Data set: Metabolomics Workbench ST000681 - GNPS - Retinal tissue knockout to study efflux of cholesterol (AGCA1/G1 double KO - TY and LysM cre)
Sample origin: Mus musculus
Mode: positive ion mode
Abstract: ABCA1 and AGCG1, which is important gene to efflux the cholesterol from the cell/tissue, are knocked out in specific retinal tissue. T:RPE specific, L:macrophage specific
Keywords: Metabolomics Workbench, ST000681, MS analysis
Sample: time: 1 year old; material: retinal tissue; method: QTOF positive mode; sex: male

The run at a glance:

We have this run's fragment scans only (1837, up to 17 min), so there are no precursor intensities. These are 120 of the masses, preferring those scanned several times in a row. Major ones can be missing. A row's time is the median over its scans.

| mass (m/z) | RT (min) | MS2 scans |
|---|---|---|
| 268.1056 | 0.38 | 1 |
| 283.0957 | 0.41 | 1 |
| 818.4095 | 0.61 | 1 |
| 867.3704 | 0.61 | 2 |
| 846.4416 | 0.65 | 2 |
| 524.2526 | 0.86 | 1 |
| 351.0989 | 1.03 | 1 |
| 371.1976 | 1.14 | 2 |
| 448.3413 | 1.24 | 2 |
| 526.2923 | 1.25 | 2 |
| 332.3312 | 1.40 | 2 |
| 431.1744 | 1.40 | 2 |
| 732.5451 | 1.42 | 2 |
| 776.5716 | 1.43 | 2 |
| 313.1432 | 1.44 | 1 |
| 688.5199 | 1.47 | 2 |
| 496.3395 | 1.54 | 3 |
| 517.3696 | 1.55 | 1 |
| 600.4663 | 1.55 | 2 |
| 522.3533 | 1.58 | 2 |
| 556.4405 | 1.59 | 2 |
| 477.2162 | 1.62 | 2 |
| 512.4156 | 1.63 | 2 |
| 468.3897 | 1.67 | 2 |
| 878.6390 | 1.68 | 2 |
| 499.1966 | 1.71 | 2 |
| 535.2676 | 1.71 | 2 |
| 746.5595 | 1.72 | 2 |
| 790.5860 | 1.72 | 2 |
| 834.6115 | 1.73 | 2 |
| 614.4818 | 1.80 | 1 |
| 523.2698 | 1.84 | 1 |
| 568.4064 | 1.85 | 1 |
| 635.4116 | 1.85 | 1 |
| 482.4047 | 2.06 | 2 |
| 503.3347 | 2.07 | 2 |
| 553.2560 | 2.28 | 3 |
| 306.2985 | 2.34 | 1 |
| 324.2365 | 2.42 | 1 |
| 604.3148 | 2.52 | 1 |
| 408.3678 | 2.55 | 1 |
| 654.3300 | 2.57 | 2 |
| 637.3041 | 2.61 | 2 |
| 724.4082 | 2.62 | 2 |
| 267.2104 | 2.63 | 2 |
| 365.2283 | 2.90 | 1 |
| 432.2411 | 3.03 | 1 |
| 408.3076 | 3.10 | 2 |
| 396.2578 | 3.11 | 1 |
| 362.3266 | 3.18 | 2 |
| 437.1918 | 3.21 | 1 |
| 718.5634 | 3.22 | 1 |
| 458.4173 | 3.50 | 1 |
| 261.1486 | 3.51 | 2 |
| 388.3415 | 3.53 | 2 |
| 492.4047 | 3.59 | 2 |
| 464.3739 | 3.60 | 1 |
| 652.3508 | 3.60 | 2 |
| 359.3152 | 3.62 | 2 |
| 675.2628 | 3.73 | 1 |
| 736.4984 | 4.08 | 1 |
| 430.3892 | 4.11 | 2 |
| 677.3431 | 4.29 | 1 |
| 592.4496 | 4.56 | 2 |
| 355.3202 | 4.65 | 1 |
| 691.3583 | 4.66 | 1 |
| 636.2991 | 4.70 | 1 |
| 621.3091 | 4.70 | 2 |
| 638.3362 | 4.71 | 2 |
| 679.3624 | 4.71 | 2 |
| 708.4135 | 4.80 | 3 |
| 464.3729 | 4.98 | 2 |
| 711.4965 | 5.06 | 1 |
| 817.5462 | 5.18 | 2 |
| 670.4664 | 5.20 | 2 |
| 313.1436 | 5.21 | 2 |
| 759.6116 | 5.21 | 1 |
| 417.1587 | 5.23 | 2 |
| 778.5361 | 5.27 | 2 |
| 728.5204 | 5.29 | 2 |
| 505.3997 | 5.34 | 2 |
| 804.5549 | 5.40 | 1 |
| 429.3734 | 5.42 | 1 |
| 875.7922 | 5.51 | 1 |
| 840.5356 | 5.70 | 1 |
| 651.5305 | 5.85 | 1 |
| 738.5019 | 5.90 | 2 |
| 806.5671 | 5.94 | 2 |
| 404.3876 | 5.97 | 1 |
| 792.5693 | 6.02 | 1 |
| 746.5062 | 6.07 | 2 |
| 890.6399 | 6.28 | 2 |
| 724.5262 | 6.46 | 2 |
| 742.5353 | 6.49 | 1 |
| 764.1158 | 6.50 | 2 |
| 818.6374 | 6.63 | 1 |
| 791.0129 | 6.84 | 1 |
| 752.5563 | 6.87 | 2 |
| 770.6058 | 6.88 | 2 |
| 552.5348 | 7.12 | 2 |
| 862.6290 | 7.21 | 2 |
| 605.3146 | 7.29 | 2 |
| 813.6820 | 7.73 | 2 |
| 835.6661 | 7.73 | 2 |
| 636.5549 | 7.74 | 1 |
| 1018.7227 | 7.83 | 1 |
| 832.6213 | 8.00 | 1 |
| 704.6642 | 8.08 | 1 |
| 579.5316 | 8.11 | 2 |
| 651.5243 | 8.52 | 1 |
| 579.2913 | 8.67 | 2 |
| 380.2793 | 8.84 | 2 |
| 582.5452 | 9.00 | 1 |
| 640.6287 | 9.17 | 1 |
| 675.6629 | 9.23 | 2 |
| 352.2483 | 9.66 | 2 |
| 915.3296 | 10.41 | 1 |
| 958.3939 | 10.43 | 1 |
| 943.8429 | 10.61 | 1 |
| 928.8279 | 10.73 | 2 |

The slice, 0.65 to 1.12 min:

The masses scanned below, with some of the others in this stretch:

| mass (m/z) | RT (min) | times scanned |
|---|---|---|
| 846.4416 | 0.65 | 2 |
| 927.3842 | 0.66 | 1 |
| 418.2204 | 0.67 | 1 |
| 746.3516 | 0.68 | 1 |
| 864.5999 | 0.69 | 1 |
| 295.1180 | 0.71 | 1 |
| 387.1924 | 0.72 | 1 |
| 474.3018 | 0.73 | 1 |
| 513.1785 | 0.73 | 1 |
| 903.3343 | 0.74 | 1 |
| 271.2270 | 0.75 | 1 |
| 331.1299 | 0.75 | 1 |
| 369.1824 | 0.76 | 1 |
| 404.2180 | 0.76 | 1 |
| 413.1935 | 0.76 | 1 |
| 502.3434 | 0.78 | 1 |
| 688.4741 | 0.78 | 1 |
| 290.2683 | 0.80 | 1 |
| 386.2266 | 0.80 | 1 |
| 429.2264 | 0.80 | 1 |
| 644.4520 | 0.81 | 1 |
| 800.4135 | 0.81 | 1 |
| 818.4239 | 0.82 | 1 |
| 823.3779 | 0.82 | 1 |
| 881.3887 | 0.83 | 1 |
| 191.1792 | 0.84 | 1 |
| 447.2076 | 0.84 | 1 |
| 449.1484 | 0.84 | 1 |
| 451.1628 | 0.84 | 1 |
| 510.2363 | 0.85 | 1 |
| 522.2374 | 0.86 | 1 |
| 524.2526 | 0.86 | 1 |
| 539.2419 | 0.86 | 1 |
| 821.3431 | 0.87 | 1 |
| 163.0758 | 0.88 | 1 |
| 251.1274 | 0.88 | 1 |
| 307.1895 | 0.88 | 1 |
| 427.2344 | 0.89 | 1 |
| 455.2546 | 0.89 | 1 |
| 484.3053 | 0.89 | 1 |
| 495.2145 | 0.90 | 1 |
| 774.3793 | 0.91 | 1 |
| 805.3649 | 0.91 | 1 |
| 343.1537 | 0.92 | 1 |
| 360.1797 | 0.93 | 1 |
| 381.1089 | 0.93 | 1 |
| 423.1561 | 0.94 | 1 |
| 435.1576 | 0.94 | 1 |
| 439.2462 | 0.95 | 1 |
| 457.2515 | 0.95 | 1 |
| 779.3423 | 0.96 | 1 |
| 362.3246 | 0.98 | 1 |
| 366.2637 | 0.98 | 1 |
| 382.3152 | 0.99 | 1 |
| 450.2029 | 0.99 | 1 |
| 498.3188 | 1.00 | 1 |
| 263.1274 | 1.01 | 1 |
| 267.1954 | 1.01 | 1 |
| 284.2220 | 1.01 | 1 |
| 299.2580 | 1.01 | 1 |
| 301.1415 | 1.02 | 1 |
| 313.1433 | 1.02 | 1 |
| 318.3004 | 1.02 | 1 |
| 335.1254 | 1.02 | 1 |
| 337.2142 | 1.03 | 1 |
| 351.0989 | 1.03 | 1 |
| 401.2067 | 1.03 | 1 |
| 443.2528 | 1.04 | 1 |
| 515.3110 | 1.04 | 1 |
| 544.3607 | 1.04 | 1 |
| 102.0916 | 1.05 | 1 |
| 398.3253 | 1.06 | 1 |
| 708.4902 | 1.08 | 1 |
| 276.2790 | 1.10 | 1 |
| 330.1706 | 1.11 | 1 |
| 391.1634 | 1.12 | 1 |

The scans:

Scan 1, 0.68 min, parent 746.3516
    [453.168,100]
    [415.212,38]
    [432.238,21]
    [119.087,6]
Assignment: Formula candidates: C42H52NO11+, score 0.29.

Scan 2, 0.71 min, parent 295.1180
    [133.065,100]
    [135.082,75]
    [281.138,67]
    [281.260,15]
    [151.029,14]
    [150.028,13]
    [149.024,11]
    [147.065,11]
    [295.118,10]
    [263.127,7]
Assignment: Neutral losses: C6H10O5 to 133.065. By mass alone: 135.082 C9H11O+.

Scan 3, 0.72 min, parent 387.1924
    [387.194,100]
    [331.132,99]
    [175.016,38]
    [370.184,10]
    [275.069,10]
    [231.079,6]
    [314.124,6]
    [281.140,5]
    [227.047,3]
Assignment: Formula candidates: C19H32O6P+, score 0.30. Neutral losses: C4H8 to 331.132.

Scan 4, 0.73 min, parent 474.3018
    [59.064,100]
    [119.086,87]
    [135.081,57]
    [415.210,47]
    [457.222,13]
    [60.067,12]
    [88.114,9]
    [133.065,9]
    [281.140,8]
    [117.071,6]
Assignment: By mass alone: 119.086 C9H11+, 117.071 C9H9+.

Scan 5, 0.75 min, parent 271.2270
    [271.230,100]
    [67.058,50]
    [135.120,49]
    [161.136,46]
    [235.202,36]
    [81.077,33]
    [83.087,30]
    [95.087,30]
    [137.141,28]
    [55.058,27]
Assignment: Ion formula probably C16H31O3+. Much of the strong signal is not assigned to this ion.

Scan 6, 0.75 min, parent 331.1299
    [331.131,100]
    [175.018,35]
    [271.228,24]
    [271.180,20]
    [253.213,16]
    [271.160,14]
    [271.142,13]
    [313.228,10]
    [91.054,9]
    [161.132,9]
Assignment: By mass alone: 91.054 C7H7+. Commonly read as 91.054 (benzyl or tropylium), though other structures fit.

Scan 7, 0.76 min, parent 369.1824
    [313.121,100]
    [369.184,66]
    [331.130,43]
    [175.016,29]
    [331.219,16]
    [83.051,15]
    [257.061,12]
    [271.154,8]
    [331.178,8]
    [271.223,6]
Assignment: Ion formula probably C21H25N2O4+. This scan alone may not settle the call.

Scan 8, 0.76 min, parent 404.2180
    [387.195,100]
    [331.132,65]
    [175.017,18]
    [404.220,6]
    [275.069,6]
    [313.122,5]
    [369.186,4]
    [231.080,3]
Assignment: Likely metal adduct ion. Estimated probability 0.57.

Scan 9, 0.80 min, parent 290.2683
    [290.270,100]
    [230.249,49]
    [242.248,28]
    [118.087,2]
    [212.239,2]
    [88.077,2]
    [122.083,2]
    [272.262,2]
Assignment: Ion formula probably C16H36NO3+. Estimated probability 0.88.
Ranked candidates for C16H36NO3 [M]+:
dodecyl-hydroxy-bis(2-hydroxyethyl)azanium, CCCCCCCCCCCC[N+](O)(CCO)CCO 7%
CCCCCCCCCCCC[N+](CO)(CO)CCO (in silico) 6%
none of these 87%
Peaks:
m/z 118.087 C5H12NO2+
m/z 212.239 C14H30N+
m/z 230.249 C14H32NO+
m/z 242.248 C15H32NO+
m/z 290.270 precursor

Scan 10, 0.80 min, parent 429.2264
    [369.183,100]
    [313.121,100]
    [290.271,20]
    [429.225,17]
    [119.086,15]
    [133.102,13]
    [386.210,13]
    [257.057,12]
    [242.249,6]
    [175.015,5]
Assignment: Ion formula probably C25H33O6+. This scan alone may not settle the call. Estimated probability 0.69.
Peaks:
m/z 119.086 C9H11+
m/z 133.102 C10H13+
m/z 313.121 C22H17O2+
m/z 386.210 C23H30O5+•
m/z 429.225 precursor

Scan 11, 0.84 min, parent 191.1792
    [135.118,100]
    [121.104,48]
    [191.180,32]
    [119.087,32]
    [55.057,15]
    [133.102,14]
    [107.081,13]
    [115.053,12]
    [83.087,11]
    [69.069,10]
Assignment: Composition C14H23+; not identified further. This scan alone may not settle the call. Estimated probability 0.98.
Peaks:
m/z 69.069 C5H9+
m/z 83.087 C6H11+
m/z 133.102 C10H13+
m/z 135.118 C10H15+
m/z 191.180 precursor

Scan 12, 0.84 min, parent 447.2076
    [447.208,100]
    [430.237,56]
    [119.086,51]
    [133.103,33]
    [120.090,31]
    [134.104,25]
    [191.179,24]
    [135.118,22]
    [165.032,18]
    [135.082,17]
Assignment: By mass alone: 135.118 C10H15+, 133.103 C10H13+, 119.086 C9H11+.

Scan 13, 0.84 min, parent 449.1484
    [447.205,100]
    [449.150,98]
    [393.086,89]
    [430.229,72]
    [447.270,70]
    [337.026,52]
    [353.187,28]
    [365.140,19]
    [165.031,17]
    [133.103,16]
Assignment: Neutral losses: C4H8 to 393.086.

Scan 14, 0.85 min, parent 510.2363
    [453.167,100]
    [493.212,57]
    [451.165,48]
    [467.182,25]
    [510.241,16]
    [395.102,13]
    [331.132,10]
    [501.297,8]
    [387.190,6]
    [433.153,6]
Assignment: Neutral losses: NH3 to 493.212, C3H9N to 451.165.

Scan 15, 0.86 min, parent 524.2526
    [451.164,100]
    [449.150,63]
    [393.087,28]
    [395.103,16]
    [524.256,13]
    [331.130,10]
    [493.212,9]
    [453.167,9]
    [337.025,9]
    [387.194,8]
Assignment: Formula candidates: C32H34N3O4+, score 0.17.

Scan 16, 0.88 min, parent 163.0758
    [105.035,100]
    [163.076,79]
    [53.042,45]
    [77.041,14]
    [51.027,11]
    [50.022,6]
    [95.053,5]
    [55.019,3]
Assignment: Ion formula probably C10H11O2+. This scan alone may not settle the call. Much of the strong signal is not assigned to this ion.

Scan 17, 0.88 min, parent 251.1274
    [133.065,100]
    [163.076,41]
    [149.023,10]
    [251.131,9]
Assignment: Ion C14H19O4+, likely [M+H]+ of C14H18O4; structure open. Estimated probability 0.92.
Ranked candidates for C14H18O4 [M+H]+:
2-methylpropanoyloxymethyl 4-ethylbenzoate, CCc1ccc(C(=O)OCOC(=O)C(C)C)cc1 15%
none of these 85%
Peaks:
m/z 133.065 C9H9O+
m/z 149.023 C8H5O3+
m/z 163.076 C10H11O2+
m/z 251.131 precursor

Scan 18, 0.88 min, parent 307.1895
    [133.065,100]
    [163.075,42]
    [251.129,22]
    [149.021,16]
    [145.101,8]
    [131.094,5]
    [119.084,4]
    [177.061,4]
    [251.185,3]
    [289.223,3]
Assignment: Ion formula probably C18H27O4+. Estimated probability 0.82.
Ranked candidates for C18H26O4 [M+H]+:
CCC(C)OCC1(c2ccc(C)cc2OC(=O)C(C)C)CO1 15%
Cc1ccc(C2(COCC(C)C)CO2)c(OC(=O)C(C)C)c1 10%
none of these 75%
Peaks:
m/z 133.065 C9H9O+
m/z 145.101 C11H13+
m/z 163.075 C10H11O2+
m/z 251.129 C14H19O4+

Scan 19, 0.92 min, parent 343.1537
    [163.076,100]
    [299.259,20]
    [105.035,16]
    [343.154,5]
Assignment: Likely Di(propylene glycol) dibenzoate, CC(COCC(C)OC(=O)c1ccccc1)OC(=O)c1ccccc1 (C20H22O5, [M+H]+). Estimated probability 0.78.
Ranked candidates for C20H22O5 [M+H]+:
Di(propylene glycol) dibenzoate, CC(COCC(C)OC(=O)c1ccccc1)OC(=O)c1ccccc1 78%
3-(3-benzoyloxypropoxy)propyl benzoate, O=C(OCCCOCCCOC(=O)c1ccccc1)c1ccccc1 5%
2-(2-benzoyloxypropoxy)propyl benzoate, CC(COC(=O)c1ccccc1)OCC(C)OC(=O)c1ccccc1 4%
none of these 13%
Peaks:
m/z 105.035 C7H5O+ benzoyl
m/z 163.076 C10H11O2+
m/z 343.154 precursor

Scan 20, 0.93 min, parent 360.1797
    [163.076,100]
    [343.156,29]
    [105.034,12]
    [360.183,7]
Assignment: Appears at about the same time as scan 19, and together they fit one molecule, C20H22O5, as [M+H]+ there and [M+NH4]+ here. Tentatively Di(propylene glycol) dibenzoate, CC(COCC(C)OC(=O)c1ccccc1)OC(=O)c1ccccc1 or a related isomer (C20H22O5, [M+NH4]+). Estimated probability 0.58.
Ranked candidates for C20H22O5 [M+NH4]+:
Di(propylene glycol) dibenzoate, CC(COCC(C)OC(=O)c1ccccc1)OC(=O)c1ccccc1 40%
3-(3-benzoyloxypropoxy)propyl benzoate, O=C(OCCCOCCCOC(=O)c1ccccc1)c1ccccc1 8%
2-(2-benzoyloxypropoxy)propyl benzoate, CC(COC(=O)c1ccccc1)OCC(C)OC(=O)c1ccccc1 4%
2-(1-benzoyloxypropan-2-yloxy)propyl benzoate, CC(COC(=O)c1ccccc1)OC(C)COC(=O)c1ccccc1 3%
none of these 45%
Peaks:
m/z 105.034 C7H5O+
m/z 163.076 C10H11O2+
m/z 343.156 C20H23O5+
m/z 360.183 precursor

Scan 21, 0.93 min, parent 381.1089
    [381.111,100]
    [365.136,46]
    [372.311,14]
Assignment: Elutes with scan 19, and the two masses fit one molecule, C20H22O5, as [M+H]+ there and [M+K]+ here. So this ion is probably C20H22KO5+.

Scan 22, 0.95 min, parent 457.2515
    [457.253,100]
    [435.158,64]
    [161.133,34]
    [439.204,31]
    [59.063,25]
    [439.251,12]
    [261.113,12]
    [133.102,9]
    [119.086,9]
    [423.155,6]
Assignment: By mass alone: 161.133 C12H17+, 133.102 C10H13+, 119.086 C9H11+.

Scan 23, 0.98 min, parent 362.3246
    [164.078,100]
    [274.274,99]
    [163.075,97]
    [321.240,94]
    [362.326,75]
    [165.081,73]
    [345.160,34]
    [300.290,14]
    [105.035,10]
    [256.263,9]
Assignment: Ion formula probably C20H44NO4+.

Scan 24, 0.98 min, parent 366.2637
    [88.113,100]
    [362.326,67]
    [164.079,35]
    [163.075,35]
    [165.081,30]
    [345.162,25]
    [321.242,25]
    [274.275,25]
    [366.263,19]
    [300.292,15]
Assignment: Ion formula probably C21H36NO4+.

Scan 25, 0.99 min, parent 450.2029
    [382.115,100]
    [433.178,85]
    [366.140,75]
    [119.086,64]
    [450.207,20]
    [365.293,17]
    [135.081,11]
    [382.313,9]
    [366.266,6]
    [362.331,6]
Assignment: Neutral losses: NH3 to 433.178. By mass alone: 119.086 C9H11+.

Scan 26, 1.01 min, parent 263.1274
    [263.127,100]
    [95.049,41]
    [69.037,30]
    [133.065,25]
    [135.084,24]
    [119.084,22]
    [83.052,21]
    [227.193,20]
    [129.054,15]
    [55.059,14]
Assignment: Composition C15H19O4+; not identified further.

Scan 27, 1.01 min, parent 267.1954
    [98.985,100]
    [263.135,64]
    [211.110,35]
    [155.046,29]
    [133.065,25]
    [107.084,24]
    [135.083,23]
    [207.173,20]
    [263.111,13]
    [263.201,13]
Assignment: Composition C16H27O3+; not identified further. Another ion of the same compound would help confirm this. Much of the strong signal is not assigned to this ion.

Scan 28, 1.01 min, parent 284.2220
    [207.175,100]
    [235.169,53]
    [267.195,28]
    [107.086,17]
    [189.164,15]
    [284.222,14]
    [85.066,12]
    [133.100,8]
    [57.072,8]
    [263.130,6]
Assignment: Composition C16H30NO3+; not identified further. Estimated probability 1.00. Class: Prenol lipids.
Peaks:
m/z 85.066 C5H9O+
m/z 107.086 C8H11+
m/z 133.100 C10H13+
m/z 189.164 C14H21+
m/z 207.175 C14H23O+
m/z 235.169 C15H23O2+
m/z 267.195 C16H27O3+
m/z 284.222 precursor

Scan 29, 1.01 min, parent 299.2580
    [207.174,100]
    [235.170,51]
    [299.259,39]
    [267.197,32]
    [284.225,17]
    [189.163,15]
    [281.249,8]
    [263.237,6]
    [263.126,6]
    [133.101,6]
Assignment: Ion formula probably C18H35O3+. Much of the strong signal is not assigned to this ion.

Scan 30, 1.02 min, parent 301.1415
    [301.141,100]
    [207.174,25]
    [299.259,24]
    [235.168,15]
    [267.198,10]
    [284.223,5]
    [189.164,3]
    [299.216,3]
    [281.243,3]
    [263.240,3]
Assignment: Ion formula probably C16H22NaO4+. This scan alone may not settle the call.

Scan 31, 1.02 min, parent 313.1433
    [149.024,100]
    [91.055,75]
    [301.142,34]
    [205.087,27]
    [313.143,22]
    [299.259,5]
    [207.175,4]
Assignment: [M+H]+ of C19H20O4; probably Benzyl butyl phthalate, CCCCOC(=O)c1ccccc1C(=O)OCc1ccccc1 or a near isomer. Estimated probability 0.80. Class: Benzene and substituted derivatives.
Ranked candidates for C19H20O4 [M+H]+:
Benzyl butyl phthalate, CCCCOC(=O)c1ccccc1C(=O)OCc1ccccc1 44%
none of these 56%
Peaks:
m/z 91.055 C7H7+
m/z 149.024 C8H5O3+
m/z 205.087 C12H13O3+
m/z 313.143 precursor

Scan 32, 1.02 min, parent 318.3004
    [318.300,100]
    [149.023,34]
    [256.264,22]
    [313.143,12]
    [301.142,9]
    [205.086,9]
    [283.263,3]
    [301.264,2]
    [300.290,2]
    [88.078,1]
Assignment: Composition C18H40NO3+; not identified further.

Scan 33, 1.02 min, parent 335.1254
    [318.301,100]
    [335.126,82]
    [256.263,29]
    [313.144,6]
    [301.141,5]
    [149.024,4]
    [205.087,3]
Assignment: Appears at about the same time as scan 31, and together they fit one molecule, C19H20O4, as [M+H]+ there and [M+Na]+ here. That would make the ion C19H20NaO4+.

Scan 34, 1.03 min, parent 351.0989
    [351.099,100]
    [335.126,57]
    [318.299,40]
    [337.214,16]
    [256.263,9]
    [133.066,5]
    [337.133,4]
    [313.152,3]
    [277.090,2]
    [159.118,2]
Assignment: Elutes with scan 31, and the two masses fit one molecule, C19H20O4, as [M+H]+ there and [M+K]+ here. The ion is then C19H20KO4+.

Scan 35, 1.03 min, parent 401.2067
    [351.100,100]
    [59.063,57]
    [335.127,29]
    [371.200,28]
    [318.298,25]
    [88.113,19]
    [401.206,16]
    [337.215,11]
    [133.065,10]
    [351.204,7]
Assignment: Neutral losses: CH2O to 371.200. By mass alone: 88.113 C5H14N+.

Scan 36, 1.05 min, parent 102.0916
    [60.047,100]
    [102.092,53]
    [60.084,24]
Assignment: Ion formula probably C5H12NO+. Much of the strong signal is not assigned to this ion.

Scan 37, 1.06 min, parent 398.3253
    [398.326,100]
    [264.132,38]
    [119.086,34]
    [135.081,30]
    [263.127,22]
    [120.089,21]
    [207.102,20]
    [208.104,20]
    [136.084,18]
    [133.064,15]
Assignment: Ion formula probably C23H44NO4+.

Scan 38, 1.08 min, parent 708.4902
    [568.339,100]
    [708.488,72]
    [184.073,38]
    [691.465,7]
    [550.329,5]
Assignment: Formula candidates: C42H66N3O6+, score 0.12.

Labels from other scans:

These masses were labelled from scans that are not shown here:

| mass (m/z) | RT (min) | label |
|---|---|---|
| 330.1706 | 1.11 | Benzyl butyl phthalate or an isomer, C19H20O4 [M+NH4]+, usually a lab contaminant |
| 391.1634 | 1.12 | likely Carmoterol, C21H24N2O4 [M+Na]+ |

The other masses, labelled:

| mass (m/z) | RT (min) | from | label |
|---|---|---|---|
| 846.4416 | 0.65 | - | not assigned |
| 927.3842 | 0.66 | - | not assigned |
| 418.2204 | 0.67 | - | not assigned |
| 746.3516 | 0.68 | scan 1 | not assigned |
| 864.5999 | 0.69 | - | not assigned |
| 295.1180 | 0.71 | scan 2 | not assigned |
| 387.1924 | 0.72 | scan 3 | not assigned |
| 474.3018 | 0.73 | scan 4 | not assigned |
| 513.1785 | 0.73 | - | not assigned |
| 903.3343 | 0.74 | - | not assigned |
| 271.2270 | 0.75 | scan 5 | tentatively C16H31O3+ (the spectrum may be mixed) |
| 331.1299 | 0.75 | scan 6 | not assigned |
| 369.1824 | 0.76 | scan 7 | tentatively C21H25N2O4+ |
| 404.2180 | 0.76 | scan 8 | probably a metal adduct ion |
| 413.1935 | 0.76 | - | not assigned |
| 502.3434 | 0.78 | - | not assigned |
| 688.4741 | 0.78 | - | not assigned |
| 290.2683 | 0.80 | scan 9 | tentatively C16H36NO3+ |
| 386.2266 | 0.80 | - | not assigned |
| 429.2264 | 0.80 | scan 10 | tentatively C25H33O6+ |
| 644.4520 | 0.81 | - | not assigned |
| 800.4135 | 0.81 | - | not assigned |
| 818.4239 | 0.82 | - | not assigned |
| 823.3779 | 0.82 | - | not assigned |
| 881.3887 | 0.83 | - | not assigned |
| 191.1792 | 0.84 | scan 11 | probably C14H23+ |
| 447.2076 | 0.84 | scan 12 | not assigned |
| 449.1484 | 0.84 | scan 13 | not assigned |
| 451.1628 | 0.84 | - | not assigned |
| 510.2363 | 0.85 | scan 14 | not assigned |
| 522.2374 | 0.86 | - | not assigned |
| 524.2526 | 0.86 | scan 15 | not assigned |
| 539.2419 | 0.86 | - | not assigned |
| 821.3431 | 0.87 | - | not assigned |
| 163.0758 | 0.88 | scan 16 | tentatively C10H11O2+ (the spectrum may be mixed) |
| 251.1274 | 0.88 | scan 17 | probably C14H18O4 [M+H]+ |
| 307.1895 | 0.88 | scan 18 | tentatively C18H27O4+ |
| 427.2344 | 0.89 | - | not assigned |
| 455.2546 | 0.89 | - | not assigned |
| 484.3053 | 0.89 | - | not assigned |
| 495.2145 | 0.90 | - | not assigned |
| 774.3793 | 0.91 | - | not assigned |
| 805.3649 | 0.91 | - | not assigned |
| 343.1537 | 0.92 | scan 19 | likely Di(propylene glycol) dibenzoate, C20H22O5 [M+H]+, usually a lab contaminant |
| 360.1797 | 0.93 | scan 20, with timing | probably [M+NH4]+ of the molecule that gives 343.1537 (likely Di(propylene glycol) dibenzoate), usually a lab contaminant |
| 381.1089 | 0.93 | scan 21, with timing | probably [M+K]+ of the molecule that gives 343.1537 (likely Di(propylene glycol) dibenzoate), usually a lab contaminant |
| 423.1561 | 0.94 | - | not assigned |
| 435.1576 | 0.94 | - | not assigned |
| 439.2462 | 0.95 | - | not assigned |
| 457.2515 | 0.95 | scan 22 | not assigned |
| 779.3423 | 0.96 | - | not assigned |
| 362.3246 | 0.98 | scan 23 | tentatively C20H44NO4+ |
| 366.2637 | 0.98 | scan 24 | tentatively C21H36NO4+ |
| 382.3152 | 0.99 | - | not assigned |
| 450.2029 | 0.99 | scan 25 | not assigned |
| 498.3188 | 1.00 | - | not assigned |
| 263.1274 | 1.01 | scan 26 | probably C15H19O4+ |
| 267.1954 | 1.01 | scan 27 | probably C16H27O3+ (the spectrum may be mixed) |
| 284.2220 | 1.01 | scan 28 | C16H30NO3+ |
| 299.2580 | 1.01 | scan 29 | tentatively C18H35O3+ (the spectrum may be mixed) |
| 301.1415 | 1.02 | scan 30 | tentatively C16H22NaO4+ |
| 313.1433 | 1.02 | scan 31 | likely Benzyl butyl phthalate or an isomer, C19H20O4 [M+H]+, usually a lab contaminant |
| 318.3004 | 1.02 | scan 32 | probably C18H40NO3+ |
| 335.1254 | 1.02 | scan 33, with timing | probably [M+Na]+ of the molecule that gives 313.1433 (likely Benzyl butyl phthalate or an isomer), usually a lab contaminant |
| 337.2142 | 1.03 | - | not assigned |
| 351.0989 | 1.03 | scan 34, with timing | probably [M+K]+ of the molecule that gives 313.1433 (likely Benzyl butyl phthalate or an isomer), usually a lab contaminant |
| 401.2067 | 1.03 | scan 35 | not assigned |
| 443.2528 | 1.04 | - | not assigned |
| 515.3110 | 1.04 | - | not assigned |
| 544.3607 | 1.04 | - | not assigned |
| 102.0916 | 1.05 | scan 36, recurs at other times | tentatively C5H12NO+ (the spectrum may be mixed) (perhaps background, or a peak's tail) |
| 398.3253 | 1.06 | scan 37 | tentatively C23H44NO4+ |
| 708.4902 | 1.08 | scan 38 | not assigned |
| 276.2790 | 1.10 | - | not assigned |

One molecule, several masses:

- At 0.92 min, 3 masses probably come from one molecule, likely Di(propylene glycol) dibenzoate (C20H22O5), usually a lab contaminant: 343.1537 [M+H]+, 360.1797 [M+NH4]+ and 381.1089 [M+K]+.
- At 1.02 min, 3 masses probably come from one molecule, likely Benzyl butyl phthalate or an isomer (C19H20O4), usually a lab contaminant: 313.1433 [M+H]+, 335.1254 [M+Na]+ and 351.0989 [M+K]+.